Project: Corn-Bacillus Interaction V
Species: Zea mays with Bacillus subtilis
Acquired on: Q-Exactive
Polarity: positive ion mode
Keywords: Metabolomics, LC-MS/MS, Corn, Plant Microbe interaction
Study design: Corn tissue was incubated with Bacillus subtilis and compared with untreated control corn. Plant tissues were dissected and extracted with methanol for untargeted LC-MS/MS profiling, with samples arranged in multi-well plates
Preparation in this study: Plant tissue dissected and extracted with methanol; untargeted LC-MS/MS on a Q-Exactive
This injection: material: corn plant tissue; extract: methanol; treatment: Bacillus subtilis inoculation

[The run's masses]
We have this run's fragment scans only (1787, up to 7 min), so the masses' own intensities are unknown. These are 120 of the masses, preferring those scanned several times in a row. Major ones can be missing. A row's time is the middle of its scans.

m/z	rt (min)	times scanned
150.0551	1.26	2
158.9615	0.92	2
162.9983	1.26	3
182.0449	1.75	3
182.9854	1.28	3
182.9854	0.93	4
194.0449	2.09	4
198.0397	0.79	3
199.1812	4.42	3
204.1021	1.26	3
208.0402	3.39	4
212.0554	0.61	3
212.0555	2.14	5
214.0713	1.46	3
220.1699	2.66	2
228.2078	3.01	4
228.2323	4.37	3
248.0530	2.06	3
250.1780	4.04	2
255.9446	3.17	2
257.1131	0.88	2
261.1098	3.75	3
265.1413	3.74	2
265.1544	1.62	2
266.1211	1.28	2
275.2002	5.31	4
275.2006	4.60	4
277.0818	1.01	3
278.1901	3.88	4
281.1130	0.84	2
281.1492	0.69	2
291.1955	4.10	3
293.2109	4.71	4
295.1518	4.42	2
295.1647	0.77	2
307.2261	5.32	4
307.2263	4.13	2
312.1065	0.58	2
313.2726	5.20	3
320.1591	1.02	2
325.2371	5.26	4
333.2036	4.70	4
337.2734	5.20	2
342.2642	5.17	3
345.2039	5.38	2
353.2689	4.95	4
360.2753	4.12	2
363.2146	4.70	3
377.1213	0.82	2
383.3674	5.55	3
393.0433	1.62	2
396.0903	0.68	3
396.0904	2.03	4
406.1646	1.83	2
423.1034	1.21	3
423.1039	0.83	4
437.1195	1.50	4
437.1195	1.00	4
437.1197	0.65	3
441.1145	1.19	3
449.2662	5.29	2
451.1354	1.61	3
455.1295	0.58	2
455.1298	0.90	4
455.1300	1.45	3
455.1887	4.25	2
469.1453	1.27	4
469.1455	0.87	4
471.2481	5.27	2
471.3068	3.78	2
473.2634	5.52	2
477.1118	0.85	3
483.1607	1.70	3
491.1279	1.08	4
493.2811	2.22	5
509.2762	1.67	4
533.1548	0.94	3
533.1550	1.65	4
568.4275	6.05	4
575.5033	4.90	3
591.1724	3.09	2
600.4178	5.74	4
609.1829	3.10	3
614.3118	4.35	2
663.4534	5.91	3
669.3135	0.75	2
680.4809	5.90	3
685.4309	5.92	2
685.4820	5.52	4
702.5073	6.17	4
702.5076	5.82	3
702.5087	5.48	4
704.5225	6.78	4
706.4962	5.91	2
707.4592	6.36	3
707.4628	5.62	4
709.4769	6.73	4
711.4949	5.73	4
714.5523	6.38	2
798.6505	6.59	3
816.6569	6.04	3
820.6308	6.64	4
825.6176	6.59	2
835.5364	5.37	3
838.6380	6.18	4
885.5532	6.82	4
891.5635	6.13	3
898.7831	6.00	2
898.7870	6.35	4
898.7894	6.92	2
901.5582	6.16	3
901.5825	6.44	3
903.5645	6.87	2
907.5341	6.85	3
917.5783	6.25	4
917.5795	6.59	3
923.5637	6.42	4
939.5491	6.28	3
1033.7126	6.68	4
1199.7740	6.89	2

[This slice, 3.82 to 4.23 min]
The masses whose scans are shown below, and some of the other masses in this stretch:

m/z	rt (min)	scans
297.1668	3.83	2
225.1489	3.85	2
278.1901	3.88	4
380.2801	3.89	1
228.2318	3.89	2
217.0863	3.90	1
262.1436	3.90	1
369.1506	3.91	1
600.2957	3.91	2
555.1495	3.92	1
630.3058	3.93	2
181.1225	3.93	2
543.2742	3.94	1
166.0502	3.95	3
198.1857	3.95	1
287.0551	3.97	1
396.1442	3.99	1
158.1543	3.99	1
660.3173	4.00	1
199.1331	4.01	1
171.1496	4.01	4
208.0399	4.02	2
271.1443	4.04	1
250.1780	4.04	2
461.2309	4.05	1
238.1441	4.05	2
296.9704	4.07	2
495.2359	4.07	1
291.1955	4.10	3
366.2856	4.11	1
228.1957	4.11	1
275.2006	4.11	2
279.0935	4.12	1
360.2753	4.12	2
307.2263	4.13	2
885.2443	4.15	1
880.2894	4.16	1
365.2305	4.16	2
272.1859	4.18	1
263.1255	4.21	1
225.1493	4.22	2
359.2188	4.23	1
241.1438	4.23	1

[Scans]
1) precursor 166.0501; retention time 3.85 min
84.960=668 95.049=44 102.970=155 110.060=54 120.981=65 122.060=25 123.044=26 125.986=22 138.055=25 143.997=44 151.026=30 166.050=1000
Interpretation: Probably not a sample metabolite as such: calcium adduct ion, CaC2H12N3O3+.

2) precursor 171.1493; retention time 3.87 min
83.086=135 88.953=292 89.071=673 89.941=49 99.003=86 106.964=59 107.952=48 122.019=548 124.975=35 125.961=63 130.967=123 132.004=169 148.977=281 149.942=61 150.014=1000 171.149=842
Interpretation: Best ion formula, uncertain: C9H19N2O+. The call may need more than this one scan. Some main peaks are unassigned, so the spectrum may be mixed.

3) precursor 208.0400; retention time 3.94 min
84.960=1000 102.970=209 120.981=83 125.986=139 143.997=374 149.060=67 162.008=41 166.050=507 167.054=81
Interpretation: Probably not a sample metabolite as such: calcium adduct ion, CaC7H10N3O2+.

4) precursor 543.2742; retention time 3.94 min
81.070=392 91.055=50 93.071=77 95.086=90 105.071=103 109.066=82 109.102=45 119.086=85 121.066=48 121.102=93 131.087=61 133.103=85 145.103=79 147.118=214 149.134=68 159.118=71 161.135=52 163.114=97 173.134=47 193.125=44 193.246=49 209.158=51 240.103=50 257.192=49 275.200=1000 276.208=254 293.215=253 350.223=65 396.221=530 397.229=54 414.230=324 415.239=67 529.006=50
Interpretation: Mass differences fit C5H7NO3 to 414.230. Low-mass fragments fit 119.086 C9H11+, 109.066 C7H9O+, 95.086 C7H11+, 93.071 C7H9+, 81.070 C6H9+.

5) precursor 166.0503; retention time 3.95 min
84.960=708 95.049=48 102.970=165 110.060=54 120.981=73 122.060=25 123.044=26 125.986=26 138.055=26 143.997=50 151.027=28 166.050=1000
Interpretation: Probably not a sample metabolite as such: calcium adduct ion, CaC2H12N3O3+.

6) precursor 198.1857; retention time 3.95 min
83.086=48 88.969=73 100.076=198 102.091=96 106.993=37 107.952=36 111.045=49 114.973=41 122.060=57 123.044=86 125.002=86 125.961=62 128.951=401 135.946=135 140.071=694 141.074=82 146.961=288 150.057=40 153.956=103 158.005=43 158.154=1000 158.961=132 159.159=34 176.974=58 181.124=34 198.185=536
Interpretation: Low-mass fragments fit 158.154 C9H20NO+.

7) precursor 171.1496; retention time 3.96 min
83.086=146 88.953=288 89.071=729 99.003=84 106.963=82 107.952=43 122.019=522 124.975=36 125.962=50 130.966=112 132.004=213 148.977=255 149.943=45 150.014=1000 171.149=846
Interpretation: Best ion formula, uncertain: C9H19N2O+. The call may need more than this one scan. Some main peaks are unassigned, so the spectrum may be mixed.

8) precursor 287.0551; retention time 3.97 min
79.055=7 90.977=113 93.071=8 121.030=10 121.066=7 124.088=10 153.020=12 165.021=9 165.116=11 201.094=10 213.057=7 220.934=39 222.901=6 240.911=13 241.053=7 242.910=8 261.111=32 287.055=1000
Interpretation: Low-mass fragments fit 93.071 C7H9+, 79.055 C6H7+.

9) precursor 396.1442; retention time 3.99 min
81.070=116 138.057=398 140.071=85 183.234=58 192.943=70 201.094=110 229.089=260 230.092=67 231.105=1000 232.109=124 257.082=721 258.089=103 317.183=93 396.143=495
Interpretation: Low-mass fragments fit 140.071 C7H10NO2+, 81.070 C6H9+.

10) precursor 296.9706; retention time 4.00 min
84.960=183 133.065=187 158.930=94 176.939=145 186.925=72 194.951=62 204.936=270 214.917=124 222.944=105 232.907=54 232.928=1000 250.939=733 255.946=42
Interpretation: Likely inorganic or metal-containing ion.

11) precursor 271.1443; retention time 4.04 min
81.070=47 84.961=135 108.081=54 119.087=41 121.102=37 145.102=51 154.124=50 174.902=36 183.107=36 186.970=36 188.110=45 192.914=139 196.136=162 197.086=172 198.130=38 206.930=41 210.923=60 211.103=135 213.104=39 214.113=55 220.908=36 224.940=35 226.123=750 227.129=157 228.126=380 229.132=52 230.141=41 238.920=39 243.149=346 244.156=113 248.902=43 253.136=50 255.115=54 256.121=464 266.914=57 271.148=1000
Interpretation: Mass differences fit CO to 243.149, CH3NO to 226.123. Ranked ion formulas (unconfirmed): C16H19N2O2+ 0.89. The first would be C16H18N2O2 as [M+H]+. Assuming C16H19N2O2+: assigned product ions: 243.149 C15H19N2O+, 226.123 C15H16NO+, 121.102 C9H13+, 108.081 C7H10N+, 81.070 C6H9+.

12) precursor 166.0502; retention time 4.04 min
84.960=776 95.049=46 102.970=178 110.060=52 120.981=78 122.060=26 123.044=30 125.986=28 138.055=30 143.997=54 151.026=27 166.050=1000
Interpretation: Probably not a sample metabolite as such: calcium adduct ion, CaC2H12N3O3+.

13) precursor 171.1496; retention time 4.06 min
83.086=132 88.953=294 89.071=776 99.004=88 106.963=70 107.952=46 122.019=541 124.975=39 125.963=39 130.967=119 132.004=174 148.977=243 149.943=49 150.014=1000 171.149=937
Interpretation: Best ion formula, uncertain: C9H19N2O+. May be an in-source fragment. Some main peaks are unassigned, so the spectrum may be mixed.

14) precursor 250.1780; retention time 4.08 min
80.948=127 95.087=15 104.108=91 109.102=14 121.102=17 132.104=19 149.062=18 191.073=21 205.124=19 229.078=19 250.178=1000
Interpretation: Composition C13H25NNaO2+; not identified further. This ion alone may not settle the call.

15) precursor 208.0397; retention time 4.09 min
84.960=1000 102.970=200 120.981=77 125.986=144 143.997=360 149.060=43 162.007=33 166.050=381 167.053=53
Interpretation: Probably not a sample metabolite as such: calcium adduct ion, CaC7H10N3O2+. A better scan would help confirm this.

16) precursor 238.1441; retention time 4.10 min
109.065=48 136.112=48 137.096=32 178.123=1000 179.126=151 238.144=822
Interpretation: C13H20NO3+; most likely C13H19NO3 as [M+H]+. No structure assigned.
Peaks:
  m/z 109.065 C7H9O+
  m/z 136.112 C9H14N+
  m/z 178.123 C11H16NO+ (C2H4O2 lost)
  m/z 238.144 precursor

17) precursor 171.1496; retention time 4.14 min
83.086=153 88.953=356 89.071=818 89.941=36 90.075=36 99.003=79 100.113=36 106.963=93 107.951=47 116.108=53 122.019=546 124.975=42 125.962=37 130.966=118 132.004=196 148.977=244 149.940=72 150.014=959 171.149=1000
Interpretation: Best ion formula, uncertain: C9H19N2O+. May be an in-source fragment. Some main peaks are unassigned, so the spectrum may be mixed.

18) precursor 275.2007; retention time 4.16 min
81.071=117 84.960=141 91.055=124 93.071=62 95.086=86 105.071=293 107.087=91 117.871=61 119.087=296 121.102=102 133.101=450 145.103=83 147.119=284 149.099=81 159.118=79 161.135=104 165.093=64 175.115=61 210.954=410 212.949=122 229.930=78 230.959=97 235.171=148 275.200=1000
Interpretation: Composition C18H27O2+; not identified further.

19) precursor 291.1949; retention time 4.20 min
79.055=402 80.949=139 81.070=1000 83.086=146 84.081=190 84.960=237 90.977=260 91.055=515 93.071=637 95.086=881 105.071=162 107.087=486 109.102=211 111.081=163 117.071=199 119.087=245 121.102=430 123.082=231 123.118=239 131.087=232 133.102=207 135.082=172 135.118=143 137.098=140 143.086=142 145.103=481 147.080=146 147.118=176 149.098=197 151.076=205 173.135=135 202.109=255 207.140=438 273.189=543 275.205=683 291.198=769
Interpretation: Low-mass fragments fit 143.086 C11H11+, 133.102 C10H13+, 117.071 C9H9+, 111.081 C7H11O+, 109.102 C8H13+, 95.086 C7H11+, 84.081 C5H10N+, 81.070 C6H9+, 79.055 C6H7+.

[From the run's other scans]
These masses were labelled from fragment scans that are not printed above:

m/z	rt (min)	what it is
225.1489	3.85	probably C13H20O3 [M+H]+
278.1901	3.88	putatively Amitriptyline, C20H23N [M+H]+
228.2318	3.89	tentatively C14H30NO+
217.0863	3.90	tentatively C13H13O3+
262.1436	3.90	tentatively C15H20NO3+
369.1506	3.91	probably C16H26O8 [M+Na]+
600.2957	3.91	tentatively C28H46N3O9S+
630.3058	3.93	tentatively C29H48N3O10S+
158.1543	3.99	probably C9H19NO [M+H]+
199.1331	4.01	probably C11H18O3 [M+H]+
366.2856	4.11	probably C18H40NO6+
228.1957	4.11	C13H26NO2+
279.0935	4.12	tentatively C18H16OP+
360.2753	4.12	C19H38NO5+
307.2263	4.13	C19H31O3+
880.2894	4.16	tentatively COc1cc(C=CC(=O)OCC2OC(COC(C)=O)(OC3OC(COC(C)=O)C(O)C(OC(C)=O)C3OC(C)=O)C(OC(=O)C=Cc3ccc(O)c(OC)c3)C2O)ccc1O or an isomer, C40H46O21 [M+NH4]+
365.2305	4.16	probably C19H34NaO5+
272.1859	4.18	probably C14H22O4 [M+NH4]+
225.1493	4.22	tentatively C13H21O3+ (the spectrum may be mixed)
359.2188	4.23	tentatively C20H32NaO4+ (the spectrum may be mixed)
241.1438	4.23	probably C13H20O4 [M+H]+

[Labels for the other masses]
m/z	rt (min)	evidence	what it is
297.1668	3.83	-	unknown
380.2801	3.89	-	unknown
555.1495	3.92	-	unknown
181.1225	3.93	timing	probably [M+H-H2O]+ of the molecule that gives 199.1331 (C11H18O3)
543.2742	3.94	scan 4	unknown
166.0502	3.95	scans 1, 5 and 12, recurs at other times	probably a calcium adduct ion (perhaps background, or a peak's tail)
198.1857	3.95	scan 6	unknown
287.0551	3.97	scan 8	unknown
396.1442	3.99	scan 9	unknown
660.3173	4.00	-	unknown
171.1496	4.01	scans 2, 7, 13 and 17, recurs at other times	tentatively C9H19N2O+ (the spectrum may be mixed) (perhaps background, or a peak's tail)
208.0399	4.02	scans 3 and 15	probably a calcium adduct ion
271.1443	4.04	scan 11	unknown
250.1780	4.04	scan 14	probably C13H25NNaO2+
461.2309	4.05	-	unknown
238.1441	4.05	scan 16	probably C13H19NO3 [M+H]+
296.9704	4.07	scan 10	probably an inorganic or metal-containing ion
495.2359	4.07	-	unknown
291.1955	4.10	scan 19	unknown
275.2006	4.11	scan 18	probably C18H27O2+
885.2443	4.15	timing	probably [M+Na]+ of the molecule that gives 880.2894 (C40H46O21)
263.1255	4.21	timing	probably [M+Na]+ of the molecule that gives 241.1438 (C13H20O4)

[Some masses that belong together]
- At 4.01 min, 2 masses probably come from one molecule, C11H18O3: 199.1331 [M+H]+ and 181.1225 [M+H-H2O]+.
- At 4.16 min, 2 masses probably come from one molecule, tentatively COc1cc(C=CC(=O)OCC2OC(COC(C)=O)(OC3OC(COC(C)=O)C(O)C(OC(C)=O)C3OC(C)=O)C(OC(=O)C=Cc3ccc(O)c(OC)c3)C2O)ccc1O or an isomer (C40H46O21): 880.2894 [M+NH4]+ and 885.2443 [M+Na]+.
- At 4.23 min, 2 masses probably come from one molecule, C13H20O4: 241.1438 [M+H]+ and 263.1255 [M+Na]+.